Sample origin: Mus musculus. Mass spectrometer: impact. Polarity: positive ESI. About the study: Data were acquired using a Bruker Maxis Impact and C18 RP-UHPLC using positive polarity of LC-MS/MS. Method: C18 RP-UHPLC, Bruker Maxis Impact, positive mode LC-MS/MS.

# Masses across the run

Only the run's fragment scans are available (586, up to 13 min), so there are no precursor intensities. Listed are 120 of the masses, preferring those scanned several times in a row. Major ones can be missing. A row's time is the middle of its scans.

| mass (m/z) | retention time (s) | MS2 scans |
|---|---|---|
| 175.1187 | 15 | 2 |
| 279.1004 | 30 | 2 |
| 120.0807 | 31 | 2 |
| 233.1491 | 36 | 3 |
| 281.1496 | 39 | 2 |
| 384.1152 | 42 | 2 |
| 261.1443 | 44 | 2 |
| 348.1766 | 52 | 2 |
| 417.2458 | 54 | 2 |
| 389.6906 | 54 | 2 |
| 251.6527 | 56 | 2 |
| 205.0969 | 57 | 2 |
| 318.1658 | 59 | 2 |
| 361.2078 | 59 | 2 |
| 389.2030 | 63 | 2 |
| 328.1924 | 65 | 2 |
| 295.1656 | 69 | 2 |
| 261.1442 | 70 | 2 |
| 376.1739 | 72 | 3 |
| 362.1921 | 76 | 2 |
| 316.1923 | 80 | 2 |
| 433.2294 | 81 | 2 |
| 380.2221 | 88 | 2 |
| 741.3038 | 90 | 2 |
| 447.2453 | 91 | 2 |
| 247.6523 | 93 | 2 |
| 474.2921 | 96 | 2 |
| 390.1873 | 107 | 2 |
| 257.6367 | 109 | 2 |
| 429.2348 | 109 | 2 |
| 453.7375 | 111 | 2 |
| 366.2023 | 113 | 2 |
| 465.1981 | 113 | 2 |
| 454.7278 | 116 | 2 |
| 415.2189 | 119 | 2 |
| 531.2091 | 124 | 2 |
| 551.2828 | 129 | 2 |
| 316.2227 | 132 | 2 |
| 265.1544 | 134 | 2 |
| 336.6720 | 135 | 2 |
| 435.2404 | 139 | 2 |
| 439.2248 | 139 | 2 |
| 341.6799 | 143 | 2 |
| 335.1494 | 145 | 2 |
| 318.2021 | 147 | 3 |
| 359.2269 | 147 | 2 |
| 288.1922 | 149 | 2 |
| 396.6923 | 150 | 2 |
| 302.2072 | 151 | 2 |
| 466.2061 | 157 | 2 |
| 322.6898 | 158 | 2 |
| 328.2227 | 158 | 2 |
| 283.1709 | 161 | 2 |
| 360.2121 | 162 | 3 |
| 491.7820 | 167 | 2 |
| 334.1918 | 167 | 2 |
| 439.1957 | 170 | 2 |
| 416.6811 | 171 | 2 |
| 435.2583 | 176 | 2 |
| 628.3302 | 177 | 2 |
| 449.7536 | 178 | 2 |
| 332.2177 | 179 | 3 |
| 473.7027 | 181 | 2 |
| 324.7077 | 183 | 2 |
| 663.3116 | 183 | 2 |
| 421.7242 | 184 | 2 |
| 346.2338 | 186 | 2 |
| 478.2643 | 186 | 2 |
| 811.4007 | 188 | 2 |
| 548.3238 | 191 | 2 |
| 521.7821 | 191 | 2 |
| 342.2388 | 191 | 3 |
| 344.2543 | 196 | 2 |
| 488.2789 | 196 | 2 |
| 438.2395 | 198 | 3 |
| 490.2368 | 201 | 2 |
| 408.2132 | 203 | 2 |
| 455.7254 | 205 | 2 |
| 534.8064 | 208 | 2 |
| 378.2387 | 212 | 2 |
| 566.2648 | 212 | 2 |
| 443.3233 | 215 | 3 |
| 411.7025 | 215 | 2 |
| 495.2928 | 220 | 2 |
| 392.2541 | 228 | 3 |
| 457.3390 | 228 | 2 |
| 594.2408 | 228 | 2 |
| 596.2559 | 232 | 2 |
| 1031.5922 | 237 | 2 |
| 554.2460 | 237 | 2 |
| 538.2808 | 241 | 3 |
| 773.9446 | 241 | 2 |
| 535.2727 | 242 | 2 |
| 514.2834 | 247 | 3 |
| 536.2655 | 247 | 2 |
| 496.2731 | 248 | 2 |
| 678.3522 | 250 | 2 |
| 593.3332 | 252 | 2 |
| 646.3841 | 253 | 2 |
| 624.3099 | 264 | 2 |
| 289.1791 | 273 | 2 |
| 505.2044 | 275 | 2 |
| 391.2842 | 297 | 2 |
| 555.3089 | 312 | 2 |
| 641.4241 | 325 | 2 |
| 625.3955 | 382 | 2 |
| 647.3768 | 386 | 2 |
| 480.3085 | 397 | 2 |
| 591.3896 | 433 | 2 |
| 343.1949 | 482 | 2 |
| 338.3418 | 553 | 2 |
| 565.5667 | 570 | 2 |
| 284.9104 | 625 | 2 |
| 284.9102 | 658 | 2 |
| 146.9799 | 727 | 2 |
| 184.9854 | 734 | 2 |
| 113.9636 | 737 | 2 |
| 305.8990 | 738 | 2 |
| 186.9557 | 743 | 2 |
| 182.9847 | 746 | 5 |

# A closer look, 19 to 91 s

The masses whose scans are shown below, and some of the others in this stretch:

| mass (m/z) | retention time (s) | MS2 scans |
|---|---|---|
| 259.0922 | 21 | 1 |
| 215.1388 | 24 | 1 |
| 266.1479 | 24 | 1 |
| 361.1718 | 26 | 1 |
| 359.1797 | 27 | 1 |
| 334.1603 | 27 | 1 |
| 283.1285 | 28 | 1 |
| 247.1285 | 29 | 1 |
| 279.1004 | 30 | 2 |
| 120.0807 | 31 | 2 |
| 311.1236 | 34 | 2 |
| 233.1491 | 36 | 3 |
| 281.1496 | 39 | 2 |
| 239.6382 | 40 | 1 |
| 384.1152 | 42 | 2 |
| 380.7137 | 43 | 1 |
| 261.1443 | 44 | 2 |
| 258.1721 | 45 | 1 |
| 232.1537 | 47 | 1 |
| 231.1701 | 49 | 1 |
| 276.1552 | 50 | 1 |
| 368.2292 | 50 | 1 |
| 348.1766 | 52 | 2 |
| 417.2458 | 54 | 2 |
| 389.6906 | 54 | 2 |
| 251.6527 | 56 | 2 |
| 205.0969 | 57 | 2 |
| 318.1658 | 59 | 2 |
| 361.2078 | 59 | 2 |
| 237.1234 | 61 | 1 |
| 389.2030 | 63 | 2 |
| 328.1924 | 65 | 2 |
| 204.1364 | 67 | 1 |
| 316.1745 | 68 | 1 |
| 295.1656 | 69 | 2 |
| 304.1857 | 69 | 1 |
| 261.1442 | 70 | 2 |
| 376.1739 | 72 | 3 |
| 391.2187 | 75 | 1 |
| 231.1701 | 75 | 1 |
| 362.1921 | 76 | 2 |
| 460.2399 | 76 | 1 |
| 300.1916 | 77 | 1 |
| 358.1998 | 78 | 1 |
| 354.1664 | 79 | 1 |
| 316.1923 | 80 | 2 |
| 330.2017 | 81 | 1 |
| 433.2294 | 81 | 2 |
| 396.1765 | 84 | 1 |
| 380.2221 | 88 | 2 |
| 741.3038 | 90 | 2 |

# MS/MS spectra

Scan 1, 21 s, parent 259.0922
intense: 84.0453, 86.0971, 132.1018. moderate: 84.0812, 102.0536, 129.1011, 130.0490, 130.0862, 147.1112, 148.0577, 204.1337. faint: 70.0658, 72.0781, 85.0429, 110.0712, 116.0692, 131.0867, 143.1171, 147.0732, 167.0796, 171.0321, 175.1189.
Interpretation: Ion formula C10H15N2O6+; adduct and structure open. This ion alone may not settle the call.

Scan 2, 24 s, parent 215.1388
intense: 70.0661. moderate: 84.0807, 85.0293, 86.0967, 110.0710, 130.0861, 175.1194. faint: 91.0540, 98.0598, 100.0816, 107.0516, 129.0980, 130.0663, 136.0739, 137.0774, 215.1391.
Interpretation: Likely formula C10H18N2O3 ([M+H]+, ion C10H19N2O3+).

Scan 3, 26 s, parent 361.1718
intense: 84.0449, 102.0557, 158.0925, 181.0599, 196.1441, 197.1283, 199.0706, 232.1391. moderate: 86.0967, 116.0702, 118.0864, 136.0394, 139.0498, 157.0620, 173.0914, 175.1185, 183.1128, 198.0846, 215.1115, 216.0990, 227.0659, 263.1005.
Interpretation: Likely formula C14H24N4O7 ([M+H]+, ion C14H25N4O7+).
Peak assignments: 84.0449 = C4H6NO+ | 86.0967 = C5H12N+ | 102.0557 = C4H8NO2+ | 116.0702 = C5H10NO2+ | 118.0864 = C5H12NO2+ | 136.0394 = C7H6NO2+ | 139.0498 = C6H7N2O2+ | 158.0925 = C6H12N3O2+ | 173.0914 = C7H13N2O3+ | 175.1185 = C6H15N4O2+ | 181.0599 = C8H9N2O3+ | 183.1128 = C9H15N2O2+ | 196.1441 = C10H18N3O+ | 197.1283 = C10H17N2O2+ | 199.0706 = C8H11N2O4+ | 227.0659 = C9H11N2O5+
Possible structures for C14H24N4O7 [M+H]+ (probability): Asn-Glu-Val, CC(C)C(NC(=O)C(CCC(=O)O)NC(=O)C(N)CC(N)=O)C(=O)O, p=0.04 | Asp-Gln-Val, CC(C)C(NC(=O)C(CCC(N)=O)NC(=O)C(N)CC(=O)O)C(=O)O, p=0.04 | Glu-Asn-Val, CC(C)C(NC(=O)C(CC(N)=O)NC(=O)C(N)CCC(=O)O)C(=O)O, p=0.03 | not listed, p=0.89

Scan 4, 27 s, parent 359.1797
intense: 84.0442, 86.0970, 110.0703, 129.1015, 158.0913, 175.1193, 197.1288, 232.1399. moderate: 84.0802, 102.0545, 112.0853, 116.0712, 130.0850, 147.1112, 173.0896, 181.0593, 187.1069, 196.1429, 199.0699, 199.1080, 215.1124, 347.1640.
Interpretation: Small ions: 116.0712 C5H10NO2+, 110.0703 C5H8N3+, 102.0545 C4H8NO2+, 86.0970 C5H12N+, 84.0802 C5H10N+, 84.0442 C4H6NO+.

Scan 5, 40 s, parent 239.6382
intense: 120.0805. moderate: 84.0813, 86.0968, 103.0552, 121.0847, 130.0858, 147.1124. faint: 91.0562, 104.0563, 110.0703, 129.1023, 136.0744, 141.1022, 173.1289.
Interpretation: No confident match or formula.

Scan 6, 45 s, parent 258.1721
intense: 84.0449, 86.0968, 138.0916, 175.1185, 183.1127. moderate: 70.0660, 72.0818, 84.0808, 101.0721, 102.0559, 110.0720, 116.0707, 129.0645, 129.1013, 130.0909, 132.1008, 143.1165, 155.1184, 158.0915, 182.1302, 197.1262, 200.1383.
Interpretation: Small ions: 138.0916 C8H12NO+, 116.0707 C5H10NO2+, 86.0968 C5H12N+, 84.0808 C5H10N+, 84.0449 C4H6NO+.

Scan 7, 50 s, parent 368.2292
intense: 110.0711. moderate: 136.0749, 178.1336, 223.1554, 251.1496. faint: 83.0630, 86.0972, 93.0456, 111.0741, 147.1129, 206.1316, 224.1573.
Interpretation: [M+H]+ of C17H29N5O4; a weak lead is CC(C)CC(NC(=O)C(N)Cc1cnc[nH]1)C(=O)NC(C(=O)O)C(C)C or something close to it.
Peak assignments: 86.0972 = C5H12N+ | 93.0456 = C5H5N2+ | 110.0711 = C5H8N3+ | 147.1129 = C6H15N2O2+ | 178.1336 = C10H16N3+ | 223.1554 = C11H19N4O+ | 251.1496 = C12H19N4O2+

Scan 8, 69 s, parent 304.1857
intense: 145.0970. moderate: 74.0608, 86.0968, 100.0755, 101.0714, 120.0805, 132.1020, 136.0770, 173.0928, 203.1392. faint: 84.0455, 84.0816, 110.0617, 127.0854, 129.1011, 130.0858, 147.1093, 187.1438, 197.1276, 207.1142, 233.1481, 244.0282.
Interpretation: Likely formula C13H25N3O5 ([M+H]+, ion C13H26N3O5+).
Peak assignments: 74.0608 = C3H8NO+ | 84.0816 = C5H10N+ | 86.0968 = C5H12N+ | 100.0755 = C5H10NO+ | 101.0714 = C4H9N2O+ | 130.0858 = C6H12NO2+ | 132.1020 = C6H14NO2+ | 145.0970 = C6H13N2O2+ | 173.0928 = C7H13N2O3+ | 187.1438 = C9H19N2O2+ | 197.1276 = C10H17N2O2+ | 203.1392 = C9H19N2O3+ | 233.1481 = C10H21N2O4+ loss of C3H5NO
Possible structures for C13H25N3O5 [M+H]+ (probability): Thr-Ala-Leu, CC(C)CC(NC(=O)C(C)NC(=O)C(N)C(C)O)C(=O)O, p=0.10 | Thr-Ala-Ile, CCC(C)C(NC(=O)C(C)NC(=O)C(N)C(C)O)C(=O)O, p=0.10 | not listed, p=0.80

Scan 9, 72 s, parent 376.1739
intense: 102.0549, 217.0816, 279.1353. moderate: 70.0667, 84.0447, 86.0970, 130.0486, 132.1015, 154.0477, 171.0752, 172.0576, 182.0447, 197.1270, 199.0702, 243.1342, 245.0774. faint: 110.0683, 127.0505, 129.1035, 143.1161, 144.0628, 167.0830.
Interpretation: Likely formula C15H25N3O8 ([M+H]+, ion C15H26N3O8+).
Peak assignments: 84.0447 = C4H6NO+ | 86.0970 = C5H12N+ | 102.0549 = C4H8NO2+ | 127.0505 = C5H7N2O2+ | 132.1015 = C6H14NO2+ | 171.0752 = C7H11N2O3+ | 182.0447 = C8H8NO4+ | 199.0702 = C8H11N2O4+ | 217.0816 = C8H13N2O5+ | 243.1342 = C11H19N2O4+ | 245.0774 = C9H13N2O6+
Possible structures for C15H25N3O8 [M+H]+ (probability): Asp-Glu-Ile, CCC(C)C(NC(=O)C(CCC(=O)O)NC(=O)C(N)CC(=O)O)C(=O)O, p=0.09 | Asp-Glu-Leu, CC(C)CC(NC(=O)C(CCC(=O)O)NC(=O)C(N)CC(=O)O)C(=O)O, p=0.08 | not listed, p=0.83

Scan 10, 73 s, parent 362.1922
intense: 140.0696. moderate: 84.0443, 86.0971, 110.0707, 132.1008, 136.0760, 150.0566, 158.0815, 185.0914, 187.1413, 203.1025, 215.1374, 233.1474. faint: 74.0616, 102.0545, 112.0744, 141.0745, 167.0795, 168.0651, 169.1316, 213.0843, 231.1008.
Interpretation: [M+H]+ of C15H27N3O7; a weak lead is Glu-Thr-Ile, CCC(C)C(NC(=O)C(NC(=O)C(N)CCC(=O)O)C(C)O)C(=O)O or something close to it.
Peak assignments: 84.0443 = C4H6NO+ | 86.0971 = C5H12N+ | 102.0545 = C4H8NO2+ | 110.0707 = C5H8N3+ | 140.0696 = C7H10NO2+ | 158.0815 = C7H12NO3+ | 168.0651 = C8H10NO3+ | 185.0914 = C8H13N2O3+ | 203.1025 = C8H15N2O4+ | 231.1008 = C14H15O3+

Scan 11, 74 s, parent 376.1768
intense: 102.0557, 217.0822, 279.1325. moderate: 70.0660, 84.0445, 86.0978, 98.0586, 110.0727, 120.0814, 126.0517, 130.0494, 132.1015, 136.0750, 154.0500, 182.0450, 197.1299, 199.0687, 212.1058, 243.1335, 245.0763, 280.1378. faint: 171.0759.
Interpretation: Small ions: 171.0759 C7H11N2O3+, 154.0500 C7H8NO3+, 130.0494 C5H8NO3+, 84.0445 C4H6NO+.

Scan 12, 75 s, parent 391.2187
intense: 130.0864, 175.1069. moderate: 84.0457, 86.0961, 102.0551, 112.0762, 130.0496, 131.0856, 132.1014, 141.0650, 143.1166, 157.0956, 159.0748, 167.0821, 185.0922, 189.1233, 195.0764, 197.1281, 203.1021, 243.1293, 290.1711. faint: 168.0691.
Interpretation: Tentative composition C16H31N4O7+.
Peak assignments: 86.0961 = C5H12N+ | 102.0551 = C4H8NO2+ | 112.0762 = C6H10NO+ | 130.0496 = C5H8NO3+ | 130.0864 = C6H12NO2+ | 131.0856 = C10H11+ | 132.1014 = C6H14NO2+ | 141.0650 = C6H9N2O2+ | 167.0821 = C8H11N2O2+ | 175.1069 = C7H15N2O3+ | 185.0922 = C8H13N2O3+ | 189.1233 = C8H17N2O3+ | 195.0764 = C9H11N2O3+ | 197.1281 = C10H17N2O2+ | 203.1021 = C8H15N2O4+ | 243.1293 = C6H19N4O6+ | 290.1711 = C12H24N3O5+
Possible structures for C16H30N4O7 [M+H]+ (probability): CC(C)CC(NC(=O)CNC(=O)C(NC(=O)C(N)C(C)O)C(C)O)C(=O)O (in silico), p=0.08 | CCC(C)C(NC(=O)CNC(=O)C(NC(=O)C(N)C(C)O)C(C)O)C(=O)O (in silico), p=0.05 | not listed, p=0.87

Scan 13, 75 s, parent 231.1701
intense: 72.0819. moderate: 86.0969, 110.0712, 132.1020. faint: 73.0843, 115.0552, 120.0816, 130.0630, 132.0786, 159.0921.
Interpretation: Ion formula C11H23N2O3+; adduct and structure open. This scan alone may not settle the call.

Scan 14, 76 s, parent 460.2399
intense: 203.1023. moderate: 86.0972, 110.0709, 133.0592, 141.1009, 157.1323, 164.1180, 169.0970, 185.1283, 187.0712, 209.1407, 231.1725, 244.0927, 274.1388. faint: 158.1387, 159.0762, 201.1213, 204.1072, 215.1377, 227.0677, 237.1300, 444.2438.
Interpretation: Likely formula C19H33N5O8 ([M+H]+, ion C19H34N5O8+). This scan alone may not settle the call.
Peak assignments: 86.0972 = C5H12N+ | 110.0709 = C5H8N3+ | 159.0762 = C6H11N2O3+ | 164.1180 = C9H14N3+ | 169.0970 = C8H13N2O2+ | 185.1283 = C9H17N2O2+ | 187.0712 = C7H11N2O4+ | 203.1023 = C8H15N2O4+ | 209.1407 = C12H19NO2+• | 231.1725 = C14H21N3+• | 244.0927 = C9H14N3O5+ | 274.1388 = C11H20N3O5+

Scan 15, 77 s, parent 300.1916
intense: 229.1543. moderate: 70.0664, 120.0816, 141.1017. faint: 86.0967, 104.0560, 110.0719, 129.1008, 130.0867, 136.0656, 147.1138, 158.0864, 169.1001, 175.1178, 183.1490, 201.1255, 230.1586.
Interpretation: Likely formula C14H25N3O4 ([M+H]+, ion C14H26N3O4+). This scan alone may not settle the call.
Peak assignments: 86.0967 = C5H12N+ | 110.0719 = C5H8N3+ | 130.0867 = C6H12NO2+ | 141.1017 = C7H13N2O+ | 169.1001 = C13H13+ | 183.1490 = C10H19N2O+ | 229.1543 = C11H21N2O3+ loss of C3H5NO
Possible structures for C14H25N3O4 [M+H]+ (probability): Ala-Pro-Ile, CCC(C)C(NC(=O)C1CCCN1C(=O)C(C)N)C(=O)O, p=0.13 | Ala-Pro-Leu, CC(C)CC(NC(=O)C1CCCN1C(=O)C(C)N)C(=O)O, p=0.04 | not listed, p=0.83

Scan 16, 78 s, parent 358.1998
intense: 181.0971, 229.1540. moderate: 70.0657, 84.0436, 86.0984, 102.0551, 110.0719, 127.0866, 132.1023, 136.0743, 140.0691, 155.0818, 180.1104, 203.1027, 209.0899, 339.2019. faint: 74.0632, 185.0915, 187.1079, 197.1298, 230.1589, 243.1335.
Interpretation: Likely formula C16H27N3O6 ([M+H]+, ion C16H28N3O6+).
Peak assignments: 70.0657 = C4H8N+ | 84.0436 = C4H6NO+ | 102.0551 = C4H8NO2+ | 110.0719 = C5H8N3+ | 127.0866 = C6H11N2O+ | 132.1023 = C6H14NO2+ | 155.0818 = C7H11N2O2+ | 181.0971 = C9H13N2O2+ | 185.0915 = C8H13N2O3+ | 187.1079 = C8H15N2O3+ | 203.1027 = C8H15N2O4+ | 229.1540 = C11H21N2O3+ | 243.1335 = C11H19N2O4+

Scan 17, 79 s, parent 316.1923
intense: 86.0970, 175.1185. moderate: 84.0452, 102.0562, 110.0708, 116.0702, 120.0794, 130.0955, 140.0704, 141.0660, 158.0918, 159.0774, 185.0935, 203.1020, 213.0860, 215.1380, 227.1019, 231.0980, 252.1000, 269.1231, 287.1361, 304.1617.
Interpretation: Small ions: 140.0704 C7H10NO2+, 116.0702 C5H10NO2+, 110.0708 C5H8N3+, 86.0970 C5H12N+.

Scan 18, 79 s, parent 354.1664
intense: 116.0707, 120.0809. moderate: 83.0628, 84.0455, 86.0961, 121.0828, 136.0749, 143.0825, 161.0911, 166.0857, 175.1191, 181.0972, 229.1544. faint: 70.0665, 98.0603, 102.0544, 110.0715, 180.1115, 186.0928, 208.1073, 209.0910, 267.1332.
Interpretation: Likely formula C16H23N3O6 ([M+H]+, ion C16H24N3O6+).
Peak assignments: 86.0961 = C5H12N+ | 98.0603 = C5H8NO+ | 102.0544 = C4H8NO2+ | 110.0715 = C5H8N3+ | 116.0707 = C5H10NO2+ | 161.0911 = C6H13N2O3+ | 166.0857 = C9H12NO2+ | 181.0972 = C9H13N2O2+ | 208.1073 = C10H14N3O2+ | 209.0910 = C10H13N2O3+ | 229.1544 = C11H21N2O3+ | 267.1332 = C13H19N2O4+ loss of C3H5NO2

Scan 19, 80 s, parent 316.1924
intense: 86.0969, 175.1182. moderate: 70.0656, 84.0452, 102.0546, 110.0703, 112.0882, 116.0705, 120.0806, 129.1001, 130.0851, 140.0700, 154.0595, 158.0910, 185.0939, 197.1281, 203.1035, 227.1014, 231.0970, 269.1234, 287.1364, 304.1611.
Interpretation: Small ions: 116.0705 C5H10NO2+, 102.0546 C4H8NO2+, 86.0969 C5H12N+, 70.0656 C4H8N+.

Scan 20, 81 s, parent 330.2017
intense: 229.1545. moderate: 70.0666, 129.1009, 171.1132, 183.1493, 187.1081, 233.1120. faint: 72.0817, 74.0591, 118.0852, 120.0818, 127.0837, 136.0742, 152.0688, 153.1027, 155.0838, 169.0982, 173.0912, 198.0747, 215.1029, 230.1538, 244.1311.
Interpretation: Likely formula C15H27N3O5 ([M+H]+, ion C15H28N3O5+).
Peak assignments: 72.0817 = C4H10N+ | 74.0591 = C3H8NO+ | 118.0852 = C5H12NO2+ | 153.1027 = C8H13N2O+ | 171.1132 = C8H15N2O2+ | 173.0912 = C7H13N2O3+ | 183.1493 = C10H19N2O+ | 187.1081 = C8H15N2O3+ | 215.1029 = C9H15N2O4+ | 229.1545 = C11H21N2O3+ | 233.1120 = C9H17N2O5+ loss of C6H11N

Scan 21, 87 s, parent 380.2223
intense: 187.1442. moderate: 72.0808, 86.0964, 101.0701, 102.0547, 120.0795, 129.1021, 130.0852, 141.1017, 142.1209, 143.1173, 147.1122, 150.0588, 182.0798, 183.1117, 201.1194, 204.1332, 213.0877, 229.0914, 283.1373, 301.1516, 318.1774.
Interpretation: Small ions: 147.1122 C6H15N2O2+, 102.0547 C4H8NO2+, 101.0701 C4H9N2O+, 86.0964 C5H12N+, 72.0808 C4H10N+.

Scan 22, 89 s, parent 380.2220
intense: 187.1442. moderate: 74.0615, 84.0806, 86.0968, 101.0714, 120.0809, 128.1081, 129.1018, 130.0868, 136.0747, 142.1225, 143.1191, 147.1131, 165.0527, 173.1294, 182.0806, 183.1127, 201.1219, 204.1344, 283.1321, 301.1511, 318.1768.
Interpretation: Small ions: 142.1225 C8H16NO+, 130.0868 C6H12NO2+, 101.0714 C4H9N2O+, 86.0968 C5H12N+, 84.0806 C5H10N+. Tentative formulas, best first: C16H34N3O5S+, score 0.09.

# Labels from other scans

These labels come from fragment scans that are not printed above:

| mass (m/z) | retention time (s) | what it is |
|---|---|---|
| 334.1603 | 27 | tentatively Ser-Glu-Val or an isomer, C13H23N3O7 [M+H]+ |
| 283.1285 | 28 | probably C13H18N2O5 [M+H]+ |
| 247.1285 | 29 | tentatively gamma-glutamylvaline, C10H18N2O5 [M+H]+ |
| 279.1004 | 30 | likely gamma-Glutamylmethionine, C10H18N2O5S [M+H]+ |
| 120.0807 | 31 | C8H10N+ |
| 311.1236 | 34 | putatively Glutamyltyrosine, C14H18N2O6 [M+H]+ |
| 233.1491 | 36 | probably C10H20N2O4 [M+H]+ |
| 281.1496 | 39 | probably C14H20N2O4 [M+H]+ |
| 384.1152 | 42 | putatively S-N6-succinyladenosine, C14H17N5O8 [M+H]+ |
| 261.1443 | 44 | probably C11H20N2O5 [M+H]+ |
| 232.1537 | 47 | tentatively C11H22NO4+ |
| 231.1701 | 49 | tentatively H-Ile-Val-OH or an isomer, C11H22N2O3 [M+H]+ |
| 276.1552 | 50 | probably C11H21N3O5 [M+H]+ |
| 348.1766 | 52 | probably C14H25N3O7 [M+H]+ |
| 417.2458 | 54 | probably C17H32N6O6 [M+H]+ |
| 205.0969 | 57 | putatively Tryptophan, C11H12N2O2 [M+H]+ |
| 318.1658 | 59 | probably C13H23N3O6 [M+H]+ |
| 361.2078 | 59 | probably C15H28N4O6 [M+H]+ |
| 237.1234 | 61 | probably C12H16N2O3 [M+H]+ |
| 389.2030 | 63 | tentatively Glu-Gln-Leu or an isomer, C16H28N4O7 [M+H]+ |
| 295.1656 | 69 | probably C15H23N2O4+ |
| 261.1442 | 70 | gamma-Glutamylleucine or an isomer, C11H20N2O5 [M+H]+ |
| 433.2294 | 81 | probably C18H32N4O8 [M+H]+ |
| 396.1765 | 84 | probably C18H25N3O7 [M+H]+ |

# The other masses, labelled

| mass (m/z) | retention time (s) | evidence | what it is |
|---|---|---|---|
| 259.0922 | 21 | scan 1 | probably C10H15N2O6+ |
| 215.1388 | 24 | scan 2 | probably C10H18N2O3 [M+H]+ |
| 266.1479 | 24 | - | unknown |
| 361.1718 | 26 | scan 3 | probably C14H24N4O7 [M+H]+ |
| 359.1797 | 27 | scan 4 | unknown |
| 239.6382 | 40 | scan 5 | unknown |
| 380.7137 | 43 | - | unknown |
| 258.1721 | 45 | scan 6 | unknown |
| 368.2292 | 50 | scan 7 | tentatively CC(C)CC(NC(=O)C(N)Cc1cnc[nH]1)C(=O)NC(C(=O)O)C(C)C or an isomer, C17H29N5O4 [M+H]+ |
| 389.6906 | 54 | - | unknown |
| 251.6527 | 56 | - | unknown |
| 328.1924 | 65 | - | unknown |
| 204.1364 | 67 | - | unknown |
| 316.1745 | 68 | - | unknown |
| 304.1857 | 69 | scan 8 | probably C13H25N3O5 [M+H]+ |
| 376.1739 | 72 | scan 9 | probably C15H25N3O8 [M+H]+ |
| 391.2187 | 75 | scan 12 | tentatively C16H31N4O7+ |
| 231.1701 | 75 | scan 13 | probably C11H23N2O3+ |
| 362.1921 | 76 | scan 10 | tentatively Glu-Thr-Ile or an isomer, C15H27N3O7 [M+H]+ |
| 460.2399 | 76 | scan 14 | probably C19H33N5O8 [M+H]+ |
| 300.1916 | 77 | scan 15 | probably C14H25N3O4 [M+H]+ |
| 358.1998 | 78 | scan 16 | probably C16H27N3O6 [M+H]+ |
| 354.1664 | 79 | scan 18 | probably C16H23N3O6 [M+H]+ |
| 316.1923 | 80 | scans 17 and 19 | unknown |
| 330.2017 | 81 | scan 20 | probably C15H27N3O5 [M+H]+ |
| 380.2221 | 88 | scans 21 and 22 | unknown |
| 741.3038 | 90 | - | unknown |